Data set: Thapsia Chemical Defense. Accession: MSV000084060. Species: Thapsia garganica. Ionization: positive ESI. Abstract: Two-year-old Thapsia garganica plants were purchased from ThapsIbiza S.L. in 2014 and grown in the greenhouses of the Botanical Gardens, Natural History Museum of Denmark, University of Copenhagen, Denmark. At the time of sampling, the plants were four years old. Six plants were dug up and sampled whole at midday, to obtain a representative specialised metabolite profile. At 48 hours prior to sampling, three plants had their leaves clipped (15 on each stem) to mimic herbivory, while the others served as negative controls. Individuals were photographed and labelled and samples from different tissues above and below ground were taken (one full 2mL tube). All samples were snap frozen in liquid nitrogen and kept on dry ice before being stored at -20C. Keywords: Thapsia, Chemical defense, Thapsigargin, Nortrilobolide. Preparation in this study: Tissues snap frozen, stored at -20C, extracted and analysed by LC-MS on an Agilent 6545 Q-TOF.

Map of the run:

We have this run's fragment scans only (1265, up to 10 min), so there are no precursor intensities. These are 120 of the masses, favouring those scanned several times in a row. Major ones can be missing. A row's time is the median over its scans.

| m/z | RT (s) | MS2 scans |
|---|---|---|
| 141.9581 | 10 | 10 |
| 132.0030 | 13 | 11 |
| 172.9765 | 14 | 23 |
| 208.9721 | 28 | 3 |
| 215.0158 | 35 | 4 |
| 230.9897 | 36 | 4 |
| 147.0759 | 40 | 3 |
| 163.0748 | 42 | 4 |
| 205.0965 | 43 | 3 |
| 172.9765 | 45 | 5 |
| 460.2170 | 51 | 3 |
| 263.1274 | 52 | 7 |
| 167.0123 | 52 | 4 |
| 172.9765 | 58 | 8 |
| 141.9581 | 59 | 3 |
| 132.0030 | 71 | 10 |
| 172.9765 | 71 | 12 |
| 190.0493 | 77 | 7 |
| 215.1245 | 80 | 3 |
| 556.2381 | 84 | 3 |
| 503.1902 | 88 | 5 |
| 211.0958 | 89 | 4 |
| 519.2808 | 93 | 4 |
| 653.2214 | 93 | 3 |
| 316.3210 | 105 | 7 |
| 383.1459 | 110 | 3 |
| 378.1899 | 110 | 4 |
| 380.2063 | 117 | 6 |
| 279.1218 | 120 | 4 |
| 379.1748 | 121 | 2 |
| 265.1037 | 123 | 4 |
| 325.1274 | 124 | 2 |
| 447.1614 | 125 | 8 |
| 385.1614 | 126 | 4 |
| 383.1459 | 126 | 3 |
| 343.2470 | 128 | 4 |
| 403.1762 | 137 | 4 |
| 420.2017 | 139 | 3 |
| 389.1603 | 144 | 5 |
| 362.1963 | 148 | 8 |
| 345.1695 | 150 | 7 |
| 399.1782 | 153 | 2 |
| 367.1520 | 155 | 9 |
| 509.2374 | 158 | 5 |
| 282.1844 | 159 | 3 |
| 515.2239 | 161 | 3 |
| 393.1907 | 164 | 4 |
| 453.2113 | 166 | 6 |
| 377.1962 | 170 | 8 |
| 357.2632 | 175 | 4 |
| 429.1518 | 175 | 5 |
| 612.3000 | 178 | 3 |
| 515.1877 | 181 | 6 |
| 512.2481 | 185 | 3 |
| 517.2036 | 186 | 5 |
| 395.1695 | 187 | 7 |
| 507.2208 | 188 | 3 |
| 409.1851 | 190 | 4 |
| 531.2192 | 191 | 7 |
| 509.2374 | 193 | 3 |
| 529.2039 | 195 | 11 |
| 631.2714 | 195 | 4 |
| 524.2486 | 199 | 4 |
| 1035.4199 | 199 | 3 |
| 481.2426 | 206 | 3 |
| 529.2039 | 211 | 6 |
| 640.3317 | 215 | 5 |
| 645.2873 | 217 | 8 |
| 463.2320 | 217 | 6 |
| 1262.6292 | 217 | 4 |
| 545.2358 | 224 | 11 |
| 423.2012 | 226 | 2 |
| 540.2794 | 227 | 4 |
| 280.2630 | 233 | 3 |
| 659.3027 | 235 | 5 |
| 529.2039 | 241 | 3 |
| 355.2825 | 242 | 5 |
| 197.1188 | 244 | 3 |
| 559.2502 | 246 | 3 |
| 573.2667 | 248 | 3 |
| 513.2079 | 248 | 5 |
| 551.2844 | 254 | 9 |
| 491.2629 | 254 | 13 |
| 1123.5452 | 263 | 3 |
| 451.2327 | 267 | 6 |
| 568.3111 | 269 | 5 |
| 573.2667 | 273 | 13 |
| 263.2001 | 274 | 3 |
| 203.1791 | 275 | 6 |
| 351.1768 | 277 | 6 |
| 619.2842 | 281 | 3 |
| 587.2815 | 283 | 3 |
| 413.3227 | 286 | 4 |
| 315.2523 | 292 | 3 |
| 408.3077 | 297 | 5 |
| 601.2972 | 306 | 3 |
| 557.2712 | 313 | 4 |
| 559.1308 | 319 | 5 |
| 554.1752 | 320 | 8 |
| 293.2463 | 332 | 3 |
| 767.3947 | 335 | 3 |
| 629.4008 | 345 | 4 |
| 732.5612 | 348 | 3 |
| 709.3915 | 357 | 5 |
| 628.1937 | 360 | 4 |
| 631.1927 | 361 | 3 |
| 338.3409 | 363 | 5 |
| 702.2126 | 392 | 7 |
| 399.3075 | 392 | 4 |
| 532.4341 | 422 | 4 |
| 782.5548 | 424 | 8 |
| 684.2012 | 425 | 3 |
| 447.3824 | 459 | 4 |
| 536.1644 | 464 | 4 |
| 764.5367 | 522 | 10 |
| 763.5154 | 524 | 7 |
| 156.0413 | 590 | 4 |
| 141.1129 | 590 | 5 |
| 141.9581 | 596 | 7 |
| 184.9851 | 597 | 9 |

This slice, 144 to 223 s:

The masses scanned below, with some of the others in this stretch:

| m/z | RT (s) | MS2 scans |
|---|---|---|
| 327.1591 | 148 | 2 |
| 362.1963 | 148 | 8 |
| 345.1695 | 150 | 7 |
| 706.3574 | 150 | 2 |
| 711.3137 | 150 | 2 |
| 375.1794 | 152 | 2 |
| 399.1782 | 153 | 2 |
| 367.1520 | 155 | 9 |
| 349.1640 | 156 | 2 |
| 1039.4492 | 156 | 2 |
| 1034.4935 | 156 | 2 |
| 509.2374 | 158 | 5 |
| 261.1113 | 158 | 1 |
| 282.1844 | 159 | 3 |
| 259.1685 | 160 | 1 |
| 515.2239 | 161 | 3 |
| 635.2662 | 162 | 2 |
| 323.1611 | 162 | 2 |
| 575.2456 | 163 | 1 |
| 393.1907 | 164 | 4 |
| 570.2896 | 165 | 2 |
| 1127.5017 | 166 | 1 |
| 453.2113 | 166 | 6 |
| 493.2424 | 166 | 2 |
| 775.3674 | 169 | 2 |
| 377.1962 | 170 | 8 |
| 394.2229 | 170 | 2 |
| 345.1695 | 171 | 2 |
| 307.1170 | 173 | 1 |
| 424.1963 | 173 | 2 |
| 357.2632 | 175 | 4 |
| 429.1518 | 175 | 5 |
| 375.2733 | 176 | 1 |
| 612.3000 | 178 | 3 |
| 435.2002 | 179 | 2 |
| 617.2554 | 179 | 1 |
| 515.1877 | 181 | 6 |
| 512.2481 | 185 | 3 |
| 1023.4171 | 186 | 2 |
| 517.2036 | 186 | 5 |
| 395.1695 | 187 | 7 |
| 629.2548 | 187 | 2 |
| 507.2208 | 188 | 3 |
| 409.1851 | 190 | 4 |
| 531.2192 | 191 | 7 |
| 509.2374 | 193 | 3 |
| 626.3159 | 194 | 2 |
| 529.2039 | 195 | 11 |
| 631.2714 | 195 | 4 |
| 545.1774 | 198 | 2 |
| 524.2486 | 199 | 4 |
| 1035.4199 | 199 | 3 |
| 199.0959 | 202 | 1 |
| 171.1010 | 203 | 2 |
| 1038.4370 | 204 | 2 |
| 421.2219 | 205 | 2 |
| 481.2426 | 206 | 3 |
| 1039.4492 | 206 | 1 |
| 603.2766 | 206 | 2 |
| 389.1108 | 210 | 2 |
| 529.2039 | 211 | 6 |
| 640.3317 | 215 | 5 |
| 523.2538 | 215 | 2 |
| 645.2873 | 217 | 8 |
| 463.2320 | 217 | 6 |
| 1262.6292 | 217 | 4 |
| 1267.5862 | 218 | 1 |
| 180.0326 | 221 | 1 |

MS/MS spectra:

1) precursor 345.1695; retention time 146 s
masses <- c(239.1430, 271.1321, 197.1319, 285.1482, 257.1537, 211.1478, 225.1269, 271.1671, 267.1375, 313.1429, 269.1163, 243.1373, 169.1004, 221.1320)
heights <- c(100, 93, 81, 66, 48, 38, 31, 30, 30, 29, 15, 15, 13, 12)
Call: Best ion formula, uncertain: C20H25O5+. Estimated probability 0.80.
Assigned peaks:
m/z 169.1004 C13H13+
m/z 197.1319 C15H17+
m/z 211.1478 C16H19+
m/z 221.1320 C17H17+
m/z 225.1269 C16H17O+
m/z 239.1430 C17H19O+
m/z 243.1373 C16H19O2+
m/z 257.1537 C17H21O2+ loss of C3H4O3
m/z 267.1375 C18H19O2+ loss of C2H6O3
m/z 269.1163 C17H17O3+ loss of C3H8O2
m/z 271.1321 C17H19O3+ loss of C3H6O2
m/z 271.1671 C18H23O2+ loss of C2H2O3
m/z 285.1482 C18H21O3+ loss of C2H4O2
m/z 313.1429 C19H21O4+ loss of CH4O

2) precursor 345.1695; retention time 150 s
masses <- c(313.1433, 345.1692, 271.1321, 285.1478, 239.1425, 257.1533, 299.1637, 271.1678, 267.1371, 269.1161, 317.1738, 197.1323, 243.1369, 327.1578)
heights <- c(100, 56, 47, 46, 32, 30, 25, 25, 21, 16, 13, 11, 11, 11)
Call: Best ion formula, uncertain: C20H25O5+. Estimated probability 0.80.
Assigned peaks:
m/z 197.1323 C15H17+
m/z 239.1425 C17H19O+
m/z 243.1369 C16H19O2+
m/z 257.1533 C17H21O2+ loss of C3H4O3
m/z 267.1371 C18H19O2+ loss of C2H6O3
m/z 269.1161 C17H17O3+ loss of C3H8O2
m/z 271.1321 C17H19O3+ loss of C3H6O2
m/z 271.1678 C18H23O2+ loss of C2H2O3
m/z 285.1478 C18H21O3+ loss of C2H4O2
m/z 299.1637 C19H23O3+ loss of CH2O2
m/z 313.1433 C19H21O4+ loss of CH4O
m/z 317.1738 C19H25O4+ loss of CO
m/z 327.1578 C20H23O4+ loss of H2O
m/z 345.1692 C20H25O5+ (precursor)

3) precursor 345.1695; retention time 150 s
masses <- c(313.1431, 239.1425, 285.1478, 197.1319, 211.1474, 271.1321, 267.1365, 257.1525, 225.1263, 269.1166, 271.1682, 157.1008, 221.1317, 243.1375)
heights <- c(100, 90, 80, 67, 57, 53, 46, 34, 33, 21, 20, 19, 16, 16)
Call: Best ion formula, uncertain: C20H25O5+. Estimated probability 0.80.
Assigned peaks:
m/z 157.1008 C12H13+
m/z 197.1319 C15H17+
m/z 211.1474 C16H19+
m/z 221.1317 C17H17+
m/z 225.1263 C16H17O+
m/z 239.1425 C17H19O+
m/z 243.1375 C16H19O2+
m/z 257.1525 C17H21O2+ loss of C3H4O3
m/z 267.1365 C18H19O2+ loss of C2H6O3
m/z 269.1166 C17H17O3+ loss of C3H8O2
m/z 271.1321 C17H19O3+ loss of C3H6O2
m/z 271.1682 C18H23O2+ loss of C2H2O3
m/z 285.1478 C18H21O3+ loss of C2H4O2
m/z 313.1431 C19H21O4+ loss of CH4O

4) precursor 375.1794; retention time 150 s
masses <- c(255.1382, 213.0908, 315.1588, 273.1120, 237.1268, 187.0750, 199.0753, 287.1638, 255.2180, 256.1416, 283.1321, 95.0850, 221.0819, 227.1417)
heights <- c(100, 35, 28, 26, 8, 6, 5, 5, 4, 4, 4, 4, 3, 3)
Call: C21H27O6+; most likely C21H26O6 as [M+H]+. No structure assigned. Estimated probability 0.97.
Assigned peaks:
m/z 187.0750 C12H11O2+
m/z 199.0753 C13H11O2+
m/z 213.0908 C14H13O2+
m/z 237.1268 C17H17O+
m/z 255.1382 C17H19O2+
m/z 273.1120 C16H17O4+
m/z 287.1638 C18H23O3+ loss of C3H4O3
m/z 315.1588 C19H23O4+ loss of C2H4O2

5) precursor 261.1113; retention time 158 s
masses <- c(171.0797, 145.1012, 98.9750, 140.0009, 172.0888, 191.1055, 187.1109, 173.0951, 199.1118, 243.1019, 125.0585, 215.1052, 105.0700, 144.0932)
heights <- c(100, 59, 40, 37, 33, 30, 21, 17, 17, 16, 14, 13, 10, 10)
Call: Composition C15H17O4+; not identified further. Possibly formed in the source. Estimated probability 0.99.
Assigned peaks:
m/z 105.0700 C8H9+
m/z 125.0585 C7H9O2+
m/z 144.0932 C11H12+•
m/z 145.1012 C11H13+
m/z 171.0797 C12H11O+ loss of C3H6O3
m/z 173.0951 C12H13O+ loss of C3H4O3
m/z 187.1109 C13H15O+ loss of C2H2O3
m/z 191.1055 C12H15O2+ loss of C3H2O2
m/z 199.1118 C14H15O+ loss of CH2O3
m/z 215.1052 C14H15O2+ loss of CH2O2
m/z 243.1019 C15H15O3+ loss of H2O

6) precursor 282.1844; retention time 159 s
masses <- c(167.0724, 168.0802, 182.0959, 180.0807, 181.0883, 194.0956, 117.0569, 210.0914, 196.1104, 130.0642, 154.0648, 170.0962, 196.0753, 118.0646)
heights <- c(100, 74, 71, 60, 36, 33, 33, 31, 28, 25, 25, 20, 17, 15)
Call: C19H24NO+; most likely C19H23NO as [M+H]+. No structure assigned. Estimated probability 0.92.
Assigned peaks:
m/z 117.0569 C8H7N+•
m/z 118.0646 C8H8N+
m/z 130.0642 C9H8N+
m/z 154.0648 C11H8N+
m/z 167.0724 C12H9N+•
m/z 168.0802 C12H10N+
m/z 170.0962 C12H12N+
m/z 180.0807 C13H10N+
m/z 181.0883 C13H11N+•
m/z 182.0959 C13H12N+
m/z 194.0956 C14H12N+ loss of C5H12O
m/z 196.0753 C13H10NO+ loss of C6H14
m/z 196.1104 C14H14N+ loss of C5H10O
m/z 210.0914 C14H12NO+ loss of C5H12

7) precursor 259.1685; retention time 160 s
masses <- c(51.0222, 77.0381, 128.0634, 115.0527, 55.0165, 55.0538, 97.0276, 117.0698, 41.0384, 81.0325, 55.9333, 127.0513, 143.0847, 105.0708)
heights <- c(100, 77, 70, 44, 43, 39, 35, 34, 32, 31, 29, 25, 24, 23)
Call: Best ion formula, uncertain: C17H23O2+. Estimated probability 0.77.
Candidates for C17H22O2 [M+H]+, with the chance of each:
0.18 Oenanthotoxin, CCCC(O)CCC=CC=CC#CC#CC=CCO
0.07 8-((2S,3R)-3-Heptyloxiran-2-yl)octa-1-en-4,6-diyn-3-one, C=CC(=O)C#CC#CCC1OC1CCCCCCC
0.05 Gymnasterkoreayne b, C=CCCCCCC=CC(O)C#CC#CC1OC1C
0.70 something else
Assigned peaks:
m/z 41.0384 C3H5+
m/z 51.0222 C4H3+
m/z 55.0165 C3H3O+
m/z 55.0538 C4H7+
m/z 77.0381 C6H5+
m/z 81.0325 C5H5O+
m/z 97.0276 C5H5O2+
m/z 115.0527 C9H7+
m/z 117.0698 C9H9+
m/z 143.0847 C11H11+

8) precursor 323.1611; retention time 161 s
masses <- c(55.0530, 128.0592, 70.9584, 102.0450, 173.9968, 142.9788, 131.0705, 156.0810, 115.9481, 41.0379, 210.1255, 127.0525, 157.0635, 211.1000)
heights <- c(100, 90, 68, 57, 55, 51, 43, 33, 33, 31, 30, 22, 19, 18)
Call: Composition C19H24NaO3+; not identified further. This ion alone may not settle the call. Estimated probability 0.96.
Assigned peaks:
m/z 41.0379 C3H5+
m/z 55.0530 C4H7+
m/z 102.0450 C8H6+•
m/z 127.0525 C10H7+
m/z 131.0705 C6H11O3+
m/z 157.0635 C11H9O+
m/z 210.1255 C12H18O3+•

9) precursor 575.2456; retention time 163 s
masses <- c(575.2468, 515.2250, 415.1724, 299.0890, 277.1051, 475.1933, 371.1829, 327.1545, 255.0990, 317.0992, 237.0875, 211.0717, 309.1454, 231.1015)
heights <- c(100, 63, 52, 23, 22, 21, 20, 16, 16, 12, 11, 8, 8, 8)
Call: C28H40NaO11+; most likely C28H40O11 as [M+Na]+. No structure assigned. Estimated probability 0.97.
Candidates for C28H40O11 [M+Na]+, with the chance of each:
0.38 CC=C(C)C(=O)OC1C(C)=C2C(C1OC(=O)CCCCC)C(C)(OC(C)=O)CC(O)C1(O)C2OC(=O)C1(C)O
0.62 something else
Assigned peaks:
m/z 211.0717 C12H12NaO2+
m/z 231.1015 C14H15O3+
m/z 237.0875 C14H14NaO2+
m/z 327.1545 C18H24NaO4+
m/z 575.2468 C28H40NaO11+ (precursor)

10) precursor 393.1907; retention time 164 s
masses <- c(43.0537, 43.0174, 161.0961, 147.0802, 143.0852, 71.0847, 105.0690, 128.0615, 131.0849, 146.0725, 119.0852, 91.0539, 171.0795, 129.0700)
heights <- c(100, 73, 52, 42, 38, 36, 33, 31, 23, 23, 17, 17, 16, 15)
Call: C21H29O7+; most likely C21H28O7 as [M+H]+. No structure assigned. Estimated probability 0.94.
Assigned peaks:
m/z 43.0174 C2H3O+
m/z 43.0537 C3H7+
m/z 71.0847 C5H11+
m/z 91.0539 C7H7+
m/z 105.0690 C8H9+
m/z 119.0852 C9H11+
m/z 128.0615 C10H8+•
m/z 129.0700 C10H9+
m/z 131.0849 C10H11+
m/z 143.0852 C11H11+
m/z 146.0725 C10H10O+•
m/z 147.0802 C10H11O+
m/z 161.0961 C11H13O+
m/z 171.0795 C12H11O+

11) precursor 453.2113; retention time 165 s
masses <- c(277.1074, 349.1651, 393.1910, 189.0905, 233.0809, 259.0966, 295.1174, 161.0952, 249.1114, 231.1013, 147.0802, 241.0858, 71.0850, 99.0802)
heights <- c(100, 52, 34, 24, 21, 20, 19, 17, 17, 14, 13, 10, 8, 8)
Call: C23H33O9+; most likely C23H32O9 as [M+H]+. No structure assigned. Estimated probability 0.98.
Assigned peaks:
m/z 71.0850 C5H11+
m/z 99.0802 C6H11O+
m/z 147.0802 C10H11O+
m/z 161.0952 C11H13O+
m/z 189.0905 C12H13O2+
m/z 231.1013 C14H15O3+
m/z 233.0809 C13H13O4+
m/z 241.0858 C15H13O3+
m/z 249.1114 C14H17O4+
m/z 259.0966 C15H15O4+
m/z 277.1074 C15H17O5+
m/z 295.1174 C15H19O6+
m/z 349.1651 C19H25O6+
m/z 393.1910 C21H29O7+ loss of C2H4O2

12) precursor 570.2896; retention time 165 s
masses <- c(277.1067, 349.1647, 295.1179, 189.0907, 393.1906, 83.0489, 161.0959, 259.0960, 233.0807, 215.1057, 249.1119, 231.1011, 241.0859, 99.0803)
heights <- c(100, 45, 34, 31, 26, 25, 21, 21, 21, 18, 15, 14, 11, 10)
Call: Comes out with scan 9, and the two masses fit one molecule, C28H40O11, as [M+Na]+ there and [M+NH4]+ here. That would make the ion C28H44NO11+.
Candidates for C28H40O11 [M+NH4]+, with the chance of each:
0.18 CC=C(C)C(=O)OC1C(C)=C2C(C1OC(=O)CCCCC)C(C)(OC(C)=O)CC(O)C1(O)C2OC(=O)C1(C)O
0.82 something else
Assigned peaks:
m/z 83.0489 C5H7O+
m/z 99.0803 C6H11O+
m/z 161.0959 C11H13O+
m/z 189.0907 C12H13O2+
m/z 215.1057 C14H15O2+
m/z 231.1011 C14H15O3+
m/z 233.0807 C13H13O4+
m/z 241.0859 C15H13O3+
m/z 249.1119 C14H17O4+
m/z 259.0960 C15H15O4+
m/z 277.1067 C15H17O5+
m/z 295.1179 C15H19O6+
m/z 349.1647 C19H25O6+
m/z 393.1906 C21H29O7+

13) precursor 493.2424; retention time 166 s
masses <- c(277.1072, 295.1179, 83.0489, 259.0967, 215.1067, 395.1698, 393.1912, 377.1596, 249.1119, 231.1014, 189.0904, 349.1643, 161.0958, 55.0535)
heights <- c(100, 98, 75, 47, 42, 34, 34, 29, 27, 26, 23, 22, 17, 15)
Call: C26H37O9+; most likely C26H36O9 as [M+H]+. No structure assigned. Estimated probability 0.94.
Assigned peaks:
m/z 55.0535 C4H7+
m/z 83.0489 C5H7O+
m/z 161.0958 C11H13O+
m/z 189.0904 C12H13O2+
m/z 215.1067 C14H15O2+
m/z 231.1014 C14H15O3+
m/z 249.1119 C14H17O4+
m/z 259.0967 C15H15O4+
m/z 277.1072 C15H17O5+
m/z 295.1179 C15H19O6+
m/z 349.1643 C19H25O6+
m/z 377.1596 C20H25O7+
m/z 393.1912 C21H29O7+
m/z 395.1698 C20H27O8+ loss of C6H10O

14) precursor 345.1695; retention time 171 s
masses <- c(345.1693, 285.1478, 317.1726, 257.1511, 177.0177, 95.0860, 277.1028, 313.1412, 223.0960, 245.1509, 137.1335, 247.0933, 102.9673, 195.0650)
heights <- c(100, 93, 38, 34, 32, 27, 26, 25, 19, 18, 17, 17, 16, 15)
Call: Composition C20H25O5+; not identified further. Estimated probability 0.99.
Assigned peaks:
m/z 95.0860 C7H11+
m/z 177.0177 C9H5O4+
m/z 195.0650 C10H11O4+
m/z 223.0960 C12H15O4+
m/z 245.1509 C16H21O2+
m/z 257.1511 C17H21O2+ loss of C3H4O3
m/z 285.1478 C18H21O3+ loss of C2H4O2
m/z 313.1412 C19H21O4+ loss of CH4O
m/z 317.1726 C19H25O4+ loss of CO
m/z 345.1693 C20H25O5+ (precursor)

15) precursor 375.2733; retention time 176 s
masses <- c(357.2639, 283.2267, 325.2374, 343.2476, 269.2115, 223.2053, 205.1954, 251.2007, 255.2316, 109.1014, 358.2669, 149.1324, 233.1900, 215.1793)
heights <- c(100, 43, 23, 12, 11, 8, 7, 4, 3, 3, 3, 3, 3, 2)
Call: C20H39O6+; most likely C20H38O6 as [M+H]+. No structure assigned. Estimated probability 0.95. Class: Glycerolipids.
Candidates for C20H38O6 [M+H]+, with the chance of each:
0.20 COC(=O)CCCCCCCCCCCCCCC(=O)OCC(O)CO (in silico)
0.80 something else
Assigned peaks:
m/z 205.1954 C15H25+
m/z 223.2053 C15H27O+
m/z 269.2115 C16H29O3+
m/z 283.2267 C17H31O3+ loss of C3H8O3
m/z 325.2374 C19H33O4+
m/z 343.2476 C19H35O5+ loss of CH4O
m/z 357.2639 C20H37O5+ loss of H2O

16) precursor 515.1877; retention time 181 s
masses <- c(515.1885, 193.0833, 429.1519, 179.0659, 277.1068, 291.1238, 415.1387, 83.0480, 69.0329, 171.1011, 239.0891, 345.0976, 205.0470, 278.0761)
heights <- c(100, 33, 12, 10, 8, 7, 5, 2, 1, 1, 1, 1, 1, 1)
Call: C25H32NaO10+; most likely C25H32O10 as [M+Na]+. No structure assigned. Estimated probability 0.95.
Assigned peaks:
m/z 83.0480 C5H7O+
m/z 179.0659 C8H12NaO3+
m/z 193.0833 C9H14NaO3+
m/z 277.1068 C15H17O5+
m/z 415.1387 C22H23O8+
m/z 515.1885 C25H32NaO10+ (precursor)

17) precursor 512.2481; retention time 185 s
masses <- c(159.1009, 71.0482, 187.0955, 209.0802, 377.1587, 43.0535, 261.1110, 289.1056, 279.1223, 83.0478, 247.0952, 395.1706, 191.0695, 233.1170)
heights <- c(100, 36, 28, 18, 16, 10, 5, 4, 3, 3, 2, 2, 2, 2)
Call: C25H38NO10+; most likely C25H34O10 as [M+NH4]+. No structure assigned. Estimated probability 0.96.
Candidates for C25H34O10 [M+NH4]+, with the chance of each:
0.14 CC=C(C)C(=O)OC(c1cc(OC)c2c(c1)OCO2)C(C)OC(=O)C(C)(O)C(C)OC(=O)CCC
0.86 something else
Assigned peaks:
m/z 43.0535 C3H7+
m/z 71.0482 C4H7O+
m/z 159.1009 C8H15O3+
m/z 187.0955 C9H15O4+
m/z 209.0802 C11H13O4+
m/z 261.1110 C15H17O4+
m/z 377.1587 C20H25O7+

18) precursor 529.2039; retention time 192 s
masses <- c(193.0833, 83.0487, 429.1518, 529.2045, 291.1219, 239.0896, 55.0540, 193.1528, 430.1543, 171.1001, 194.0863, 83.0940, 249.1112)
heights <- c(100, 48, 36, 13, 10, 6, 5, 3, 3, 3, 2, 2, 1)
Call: Likely Neohelmanthicin A, CC=C(C)C(=O)OC(c1cc(OC)c2c(c1)OCO2)C(C)OC(=O)C(C)(O)C(C)OC(=O)C(C)=CC (C26H34O10, [M+Na]+). Estimated probability 0.73.
Candidates for C26H34O10 [M+Na]+, with the chance of each:
0.73 Neohelmanthicin A, CC=C(C)C(=O)OC(c1cc(OC)c2c(c1)OCO2)C(C)OC(=O)C(C)(O)C(C)OC(=O)C(C)=CC
0.03 CC=C(C)C(=O)OC(c1cc(OC)c2c(c1)OCO2)C(C)OC(=O)C(C)(OC(=O)C(C)=CC)C(C)O
0.24 something else
Assigned peaks:
m/z 55.0540 C4H7+ (piece *C(C)=CC)
m/z 83.0487 C5H7O+ (piece *C(=O)C(C)=CC)
m/z 193.0833 C9H14NaO3+
m/z 291.1219 C16H19O5+ (piece *C(C)C(OC(=O)C(C)=CC)c1cc(OC)c2c(c1)OCO2)
m/z 529.2045 C26H34NaO10+ (precursor)

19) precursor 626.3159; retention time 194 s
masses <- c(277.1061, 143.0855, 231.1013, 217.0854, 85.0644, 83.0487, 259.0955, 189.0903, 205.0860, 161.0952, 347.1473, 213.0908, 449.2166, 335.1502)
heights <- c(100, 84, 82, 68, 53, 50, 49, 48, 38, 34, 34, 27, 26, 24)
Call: Composition C31H48NO12+; not identified further. Estimated probability 0.97.
Assigned peaks:
m/z 83.0487 C5H7O+
m/z 85.0644 C5H9O+
m/z 143.0855 C11H11+
m/z 161.0952 C11H13O+
m/z 189.0903 C12H13O2+
m/z 205.0860 C12H13O3+
m/z 213.0908 C14H13O2+
m/z 217.0854 C13H13O3+
m/z 231.1013 C14H15O3+
m/z 259.0955 C15H15O4+
m/z 277.1061 C15H17O5+
m/z 335.1502 C21H21NO3+•
m/z 347.1473 C19H23O6+
m/z 449.2166 C24H33O8+

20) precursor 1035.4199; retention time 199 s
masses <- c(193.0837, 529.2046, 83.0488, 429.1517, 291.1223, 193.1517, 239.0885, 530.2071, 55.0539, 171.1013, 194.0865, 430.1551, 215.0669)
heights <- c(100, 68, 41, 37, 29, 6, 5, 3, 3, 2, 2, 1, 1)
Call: Comes out with scan 18, and together they fit one molecule, C26H34O10, as [M+Na]+ there and [2M+Na]+ here. So this ion is probably C52H68NaO20+.
Assigned peaks:
m/z 83.0488 C5H7O+
m/z 291.1223 C16H19O5+

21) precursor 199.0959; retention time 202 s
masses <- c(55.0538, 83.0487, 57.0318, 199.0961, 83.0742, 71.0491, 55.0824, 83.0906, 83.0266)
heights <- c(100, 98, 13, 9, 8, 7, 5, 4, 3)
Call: Composition C10H15O4+; not identified further. Possibly formed in the source. Estimated probability 0.99.
Assigned peaks:
m/z 55.0538 C4H7+
m/z 71.0491 C4H7O+
m/z 83.0487 C5H7O+
m/z 199.0961 C10H15O4+ (precursor)

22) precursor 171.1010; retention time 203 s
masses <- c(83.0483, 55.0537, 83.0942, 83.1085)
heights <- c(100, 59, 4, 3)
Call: Composition C9H15O3+; not identified further. Possibly formed in the source. Estimated probability 0.98.
Assigned peaks:
m/z 55.0537 C4H7+
m/z 83.0483 C5H7O+ loss of C4H8O2

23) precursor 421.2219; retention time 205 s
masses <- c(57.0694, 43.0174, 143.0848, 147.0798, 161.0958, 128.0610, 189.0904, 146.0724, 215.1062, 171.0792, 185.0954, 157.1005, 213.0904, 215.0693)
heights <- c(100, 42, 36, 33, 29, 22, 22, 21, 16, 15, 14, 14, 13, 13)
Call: C23H33O7+; most likely C23H32O7 as [M+H]+. No structure assigned. Estimated probability 0.90.
Assigned peaks:
m/z 43.0174 C2H3O+
m/z 57.0694 C4H9+
m/z 128.0610 C10H8+•
m/z 143.0848 C11H11+
m/z 146.0724 C10H10O+•
m/z 147.0798 C10H11O+
m/z 157.1005 C12H13+
m/z 161.0958 C11H13O+
m/z 171.0792 C12H11O+
m/z 185.0954 C13H13O+
m/z 189.0904 C12H13O2+
m/z 213.0904 C14H13O2+
m/z 215.0693 C13H11O3+
m/z 215.1062 C14H15O2+

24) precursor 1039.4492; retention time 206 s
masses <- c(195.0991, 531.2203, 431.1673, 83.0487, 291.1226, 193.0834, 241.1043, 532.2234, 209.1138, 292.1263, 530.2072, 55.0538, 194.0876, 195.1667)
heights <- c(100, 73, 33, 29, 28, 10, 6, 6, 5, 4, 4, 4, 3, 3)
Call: Composition C52H72NaO20+; not identified further. Estimated probability 0.99.
Assigned peaks:
m/z 83.0487 C5H7O+
m/z 193.0834 C9H14NaO3+
m/z 195.0991 C9H16NaO3+
m/z 209.1138 C10H18NaO3+
m/z 291.1226 C16H19O5+

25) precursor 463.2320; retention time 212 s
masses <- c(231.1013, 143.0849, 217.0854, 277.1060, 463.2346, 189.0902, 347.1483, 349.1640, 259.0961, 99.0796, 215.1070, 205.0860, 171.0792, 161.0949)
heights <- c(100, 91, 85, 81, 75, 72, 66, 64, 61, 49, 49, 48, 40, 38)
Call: Tentative formulas, best first: C25H35O8+ 0.58. The first would be C25H34O8 as [M+H]+. Under C25H35O8+: fragments: 349.1640 C19H25O6+, 347.1483 C19H23O6+, 277.1060 C15H17O5+, 259.0961 C15H15O4+, 231.1013 C14H15O3+, 217.0854 C13H13O3+, 215.1070 C14H15O2+, 205.0860 C12H13O3+, 189.0902 C12H13O2+, 171.0792 C12H11O+, 161.0949 C11H13O+, 143.0849 C11H11+, 99.0796 C6H11O+.

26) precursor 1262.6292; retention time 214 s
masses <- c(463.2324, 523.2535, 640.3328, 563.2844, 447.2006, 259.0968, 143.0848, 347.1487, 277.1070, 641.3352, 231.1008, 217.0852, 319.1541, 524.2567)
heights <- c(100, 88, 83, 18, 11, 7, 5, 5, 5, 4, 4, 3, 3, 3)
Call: Best ion formula, uncertain: C64H96NO24+. This ion alone may not settle the call. Some main peaks are unassigned, so the spectrum may be mixed.

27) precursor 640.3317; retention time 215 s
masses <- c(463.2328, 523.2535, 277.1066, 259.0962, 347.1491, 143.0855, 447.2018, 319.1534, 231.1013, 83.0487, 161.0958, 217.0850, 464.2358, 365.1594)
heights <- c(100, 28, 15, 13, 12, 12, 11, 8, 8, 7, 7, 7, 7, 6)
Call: C32H50NO12+; most likely C32H46O12 as [M+NH4]+. No structure assigned. Estimated probability 0.81.
Candidates for C32H46O12 [M+NH4]+, with the chance of each:
0.49 thapsigargicin, CC=C(C)C(=O)OC1C(C)=C2C(C1OC(=O)CCCCC)C(C)(OC(C)=O)CC(OC(=O)CCC)C1(O)C2OC(=O)C1(C)O
0.51 something else
Assigned peaks:
m/z 83.0487 C5H7O+
m/z 143.0855 C11H11+
m/z 161.0958 C11H13O+
m/z 217.0850 C13H13O3+
m/z 231.1013 C14H15O3+
m/z 259.0962 C15H15O4+
m/z 277.1066 C15H17O5+
m/z 319.1534 C18H23O5+
m/z 347.1491 C19H23O6+
m/z 365.1594 C19H25O7+
m/z 447.2018 C24H31O8+
m/z 463.2328 C25H35O8+
m/z 523.2535 C27H39O10+

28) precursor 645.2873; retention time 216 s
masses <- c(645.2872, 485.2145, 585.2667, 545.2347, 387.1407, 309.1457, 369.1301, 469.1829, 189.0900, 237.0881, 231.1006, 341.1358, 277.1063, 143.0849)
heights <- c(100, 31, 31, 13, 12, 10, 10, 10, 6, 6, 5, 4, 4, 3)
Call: Elutes with scan 27, and the two masses fit one molecule, C32H46O12, as [M+NH4]+ there and [M+Na]+ here. The ion is then C32H46NaO12+.
Candidates for C32H46O12 [M+Na]+, with the chance of each:
0.43 thapsigargicin, CC=C(C)C(=O)OC1C(C)=C2C(C1OC(=O)CCCCC)C(C)(OC(C)=O)CC(OC(=O)CCC)C1(O)C2OC(=O)C1(C)O
0.08 CC=C(C)C(=O)OC1C(C)=C2C(C1OC(=O)CCCCCCC)C(C)(OC(C)=O)CC(OC(C)=O)C1(O)C2OC(=O)C1(C)O
0.05 CC=C(C)C(=O)OC1C(C)=C2C(C1OC(=O)CCCC)C(C)(OC(C)=O)CC(OC(=O)C(C)CC)C1(O)C2OC(=O)C1(C)O
0.44 something else
Assigned peaks:
m/z 143.0849 C11H11+
m/z 189.0900 C12H13O2+
m/z 231.1006 C14H15O3+
m/z 237.0881 C14H14NaO2+
m/z 277.1063 C15H17O5+
m/z 469.1829 C24H30NaO8+
m/z 645.2872 C32H46NaO12+ (precursor)

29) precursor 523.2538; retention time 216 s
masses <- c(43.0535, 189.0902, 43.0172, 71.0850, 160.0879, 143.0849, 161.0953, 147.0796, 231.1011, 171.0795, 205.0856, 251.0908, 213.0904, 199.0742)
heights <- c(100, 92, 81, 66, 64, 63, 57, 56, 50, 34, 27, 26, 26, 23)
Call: Best ion formula, uncertain: C27H39O10+. Estimated probability 0.80.
Assigned peaks:
m/z 43.0172 C2H3O+
m/z 43.0535 C3H7+
m/z 71.0850 C5H11+
m/z 143.0849 C11H11+
m/z 147.0796 C10H11O+
m/z 160.0879 C11H12O+•
m/z 161.0953 C11H13O+
m/z 171.0795 C12H11O+
m/z 189.0902 C12H13O2+
m/z 199.0742 C13H11O2+
m/z 205.0856 C12H13O3+
m/z 213.0904 C14H13O2+
m/z 231.1011 C14H15O3+
m/z 251.0908 C13H15O5+

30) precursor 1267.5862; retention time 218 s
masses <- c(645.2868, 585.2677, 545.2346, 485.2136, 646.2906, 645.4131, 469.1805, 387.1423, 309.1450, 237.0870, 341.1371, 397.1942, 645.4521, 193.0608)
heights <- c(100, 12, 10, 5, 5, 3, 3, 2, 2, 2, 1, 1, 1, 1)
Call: Elutes with scan 27, and the two masses fit one molecule, C32H46O12, as [M+NH4]+ there and [2M+Na]+ here. That would make the ion C64H92NaO24+.

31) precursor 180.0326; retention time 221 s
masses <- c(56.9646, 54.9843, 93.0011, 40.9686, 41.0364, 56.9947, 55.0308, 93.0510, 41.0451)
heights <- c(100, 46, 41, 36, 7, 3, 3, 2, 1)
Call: Reads as inorganic or metal-containing ion. Estimated probability 0.80.

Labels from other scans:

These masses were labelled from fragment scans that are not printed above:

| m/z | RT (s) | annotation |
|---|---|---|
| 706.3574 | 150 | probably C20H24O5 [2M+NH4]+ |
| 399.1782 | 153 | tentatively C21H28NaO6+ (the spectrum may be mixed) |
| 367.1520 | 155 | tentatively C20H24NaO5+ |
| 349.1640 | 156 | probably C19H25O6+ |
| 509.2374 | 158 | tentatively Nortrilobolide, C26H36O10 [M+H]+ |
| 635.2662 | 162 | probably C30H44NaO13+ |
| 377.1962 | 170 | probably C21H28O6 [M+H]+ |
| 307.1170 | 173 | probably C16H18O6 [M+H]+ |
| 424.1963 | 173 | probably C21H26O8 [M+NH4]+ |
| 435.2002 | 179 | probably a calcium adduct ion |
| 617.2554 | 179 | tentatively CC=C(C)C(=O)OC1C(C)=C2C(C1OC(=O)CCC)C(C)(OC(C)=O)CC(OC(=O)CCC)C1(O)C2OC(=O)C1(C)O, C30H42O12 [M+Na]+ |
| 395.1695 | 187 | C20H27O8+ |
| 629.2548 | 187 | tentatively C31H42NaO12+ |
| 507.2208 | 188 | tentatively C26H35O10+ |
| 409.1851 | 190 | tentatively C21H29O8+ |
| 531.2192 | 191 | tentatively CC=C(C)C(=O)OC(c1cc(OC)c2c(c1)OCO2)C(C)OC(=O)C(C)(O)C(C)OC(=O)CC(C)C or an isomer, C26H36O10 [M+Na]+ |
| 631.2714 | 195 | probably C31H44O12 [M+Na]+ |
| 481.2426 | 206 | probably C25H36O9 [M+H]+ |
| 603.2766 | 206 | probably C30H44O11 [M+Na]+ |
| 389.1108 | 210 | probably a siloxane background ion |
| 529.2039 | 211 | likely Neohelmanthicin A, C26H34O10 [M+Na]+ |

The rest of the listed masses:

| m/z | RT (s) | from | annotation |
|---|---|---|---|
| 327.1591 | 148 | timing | probably [M+H-H2O]+ of the molecule that gives 706.3574 (C20H24O5) |
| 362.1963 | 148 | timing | probably [M+NH4]+ of the molecule that gives 706.3574 (C20H24O5) |
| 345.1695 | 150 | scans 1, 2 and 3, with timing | probably [M+H]+ of the molecule that gives 706.3574 (C20H24O5) |
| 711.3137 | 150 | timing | probably [2M+Na]+ of the molecule that gives 706.3574 (C20H24O5) |
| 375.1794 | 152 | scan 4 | probably C21H26O6 [M+H]+ |
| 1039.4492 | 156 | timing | probably [2M+Na]+ of the molecule that gives 509.2374 (tentatively Nortrilobolide) |
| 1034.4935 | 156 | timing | probably [2M+NH4]+ of the molecule that gives 509.2374 (tentatively Nortrilobolide) |
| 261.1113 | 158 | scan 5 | C15H17O4+ |
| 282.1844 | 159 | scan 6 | probably C19H23NO [M+H]+ |
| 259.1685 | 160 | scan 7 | tentatively C17H23O2+ |
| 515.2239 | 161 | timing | probably [M+Na]+ of the molecule that gives 493.2424 (C26H36O9) |
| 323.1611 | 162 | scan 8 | probably C19H24NaO3+ |
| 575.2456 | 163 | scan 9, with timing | probably [M+Na]+ of the molecule that gives 570.2896 (C28H40O11) |
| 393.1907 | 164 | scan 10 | probably C21H28O7 [M+H]+ |
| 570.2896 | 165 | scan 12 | probably C28H40O11 [M+NH4]+ |
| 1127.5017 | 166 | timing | probably [2M+Na]+ of the molecule that gives 570.2896 (C28H40O11) |
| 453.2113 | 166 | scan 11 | probably C23H32O9 [M+H]+ |
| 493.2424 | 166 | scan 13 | probably C26H36O9 [M+H]+ |
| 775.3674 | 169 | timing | probably [2M+Na]+ of the molecule that gives 377.1962 (C21H28O6) |
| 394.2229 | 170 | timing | probably [M+NH4]+ of the molecule that gives 377.1962 (C21H28O6) |
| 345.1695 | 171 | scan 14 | C20H25O5+ |
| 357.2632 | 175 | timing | probably [M+H-H2O]+ of the molecule that gives 375.2733 (C20H38O6) |
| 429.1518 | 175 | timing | probably [M+Na]+ of the molecule that gives 424.1963 (C21H26O8) |
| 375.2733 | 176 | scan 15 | probably C20H38O6 [M+H]+ |
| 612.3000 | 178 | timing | probably [M+NH4]+ of the molecule that gives 617.2554 (C30H42O12) |
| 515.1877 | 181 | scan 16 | probably C25H32O10 [M+Na]+ |
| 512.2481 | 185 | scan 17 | probably C25H34O10 [M+NH4]+ |
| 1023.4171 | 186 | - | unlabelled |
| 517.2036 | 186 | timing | probably [M+Na]+ of the molecule that gives 512.2481 (C25H34O10) |
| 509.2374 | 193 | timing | probably [M+H]+ of the molecule that gives 531.2192 (C26H36O10) |
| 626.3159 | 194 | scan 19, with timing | probably [M+NH4]+ of the molecule that gives 631.2714 (C31H44O12) |
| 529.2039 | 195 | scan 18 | likely Neohelmanthicin A, C26H34O10 [M+Na]+ |
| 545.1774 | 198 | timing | probably [M+K]+ of the molecule that gives 529.2039 (likely Neohelmanthicin A) |
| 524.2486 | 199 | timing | probably [M+NH4]+ of the molecule that gives 529.2039 (likely Neohelmanthicin A) |
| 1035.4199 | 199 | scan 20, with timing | probably [2M+Na]+ of the molecule that gives 529.2039 (likely Neohelmanthicin A) |
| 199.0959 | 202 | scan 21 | C10H15O4+ |
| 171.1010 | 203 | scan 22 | C9H15O3+ |
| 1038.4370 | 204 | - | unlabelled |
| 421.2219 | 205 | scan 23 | probably C23H32O7 [M+H]+ |
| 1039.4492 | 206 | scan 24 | C52H72NaO20+ |
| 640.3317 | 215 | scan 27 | probably C32H46O12 [M+NH4]+ |
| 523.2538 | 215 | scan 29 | tentatively C27H39O10+ |
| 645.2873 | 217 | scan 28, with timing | probably [M+Na]+ of the molecule that gives 640.3317 (C32H46O12) |
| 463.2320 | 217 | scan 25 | unlabelled |
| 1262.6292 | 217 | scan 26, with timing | probably [2M+NH4]+ of the molecule that gives 640.3317 (C32H46O12) |
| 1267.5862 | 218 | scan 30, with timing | probably [2M+Na]+ of the molecule that gives 640.3317 (C32H46O12) |
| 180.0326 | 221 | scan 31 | probably an inorganic or metal-containing ion |

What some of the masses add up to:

- At 150 s, 5 masses probably come from one molecule, C20H24O5: 706.3574 [2M+NH4]+, 345.1695 [M+H]+, 362.1963 [M+NH4]+, 327.1591 [M+H-H2O]+ and 711.3137 [2M+Na]+.
- At 158 s, 3 masses probably come from one molecule, tentatively Nortrilobolide (C26H36O10): 509.2374 [M+H]+, 1039.4492 [2M+Na]+ and 1034.4935 [2M+NH4]+.
- At 165 s, 3 masses probably come from one molecule, C28H40O11: 570.2896 [M+NH4]+, 575.2456 [M+Na]+ and 1127.5017 [2M+Na]+.
- At 166 s, 2 masses probably come from one molecule, C26H36O9: 493.2424 [M+H]+ and 515.2239 [M+Na]+.
- At 170 s, 3 masses probably come from one molecule, C21H28O6: 377.1962 [M+H]+, 394.2229 [M+NH4]+ and 775.3674 [2M+Na]+.
- At 173 s, 2 masses probably come from one molecule, C21H26O8: 424.1963 [M+NH4]+ and 429.1518 [M+Na]+.
- At 176 s, 2 masses probably come from one molecule, C20H38O6: 375.2733 [M+H]+ and 357.2632 [M+H-H2O]+.
- At 179 s, 2 masses probably come from one molecule, tentatively CC=C(C)C(=O)OC1C(C)=C2C(C1OC(=O)CCC)C(C)(OC(C)=O)CC(OC(=O)CCC)C1(O)C2OC(=O)C1(C)O (C30H42O12): 617.2554 [M+Na]+ and 612.3000 [M+NH4]+.
- At 185 s, 2 masses probably come from one molecule, C25H34O10: 512.2481 [M+NH4]+ and 517.2036 [M+Na]+.
- At 191 s, 2 masses probably come from one molecule, tentatively CC=C(C)C(=O)OC(c1cc(OC)c2c(c1)OCO2)C(C)OC(=O)C(C)(O)C(C)OC(=O)CC(C)C or an isomer (C26H36O10): 531.2192 [M+Na]+ and 509.2374 [M+H]+.
- At 195 s, 4 masses probably come from one molecule, likely Neohelmanthicin A (C26H34O10): 529.2039 [M+Na]+, 524.2486 [M+NH4]+, 545.1774 [M+K]+ and 1035.4199 [2M+Na]+.
- At 195 s, 2 masses probably come from one molecule, C31H44O12: 631.2714 [M+Na]+ and 626.3159 [M+NH4]+.
- At 215 s, 4 masses probably come from one molecule, C32H46O12: 640.3317 [M+NH4]+, 645.2873 [M+Na]+, 1267.5862 [2M+Na]+ and 1262.6292 [2M+NH4]+.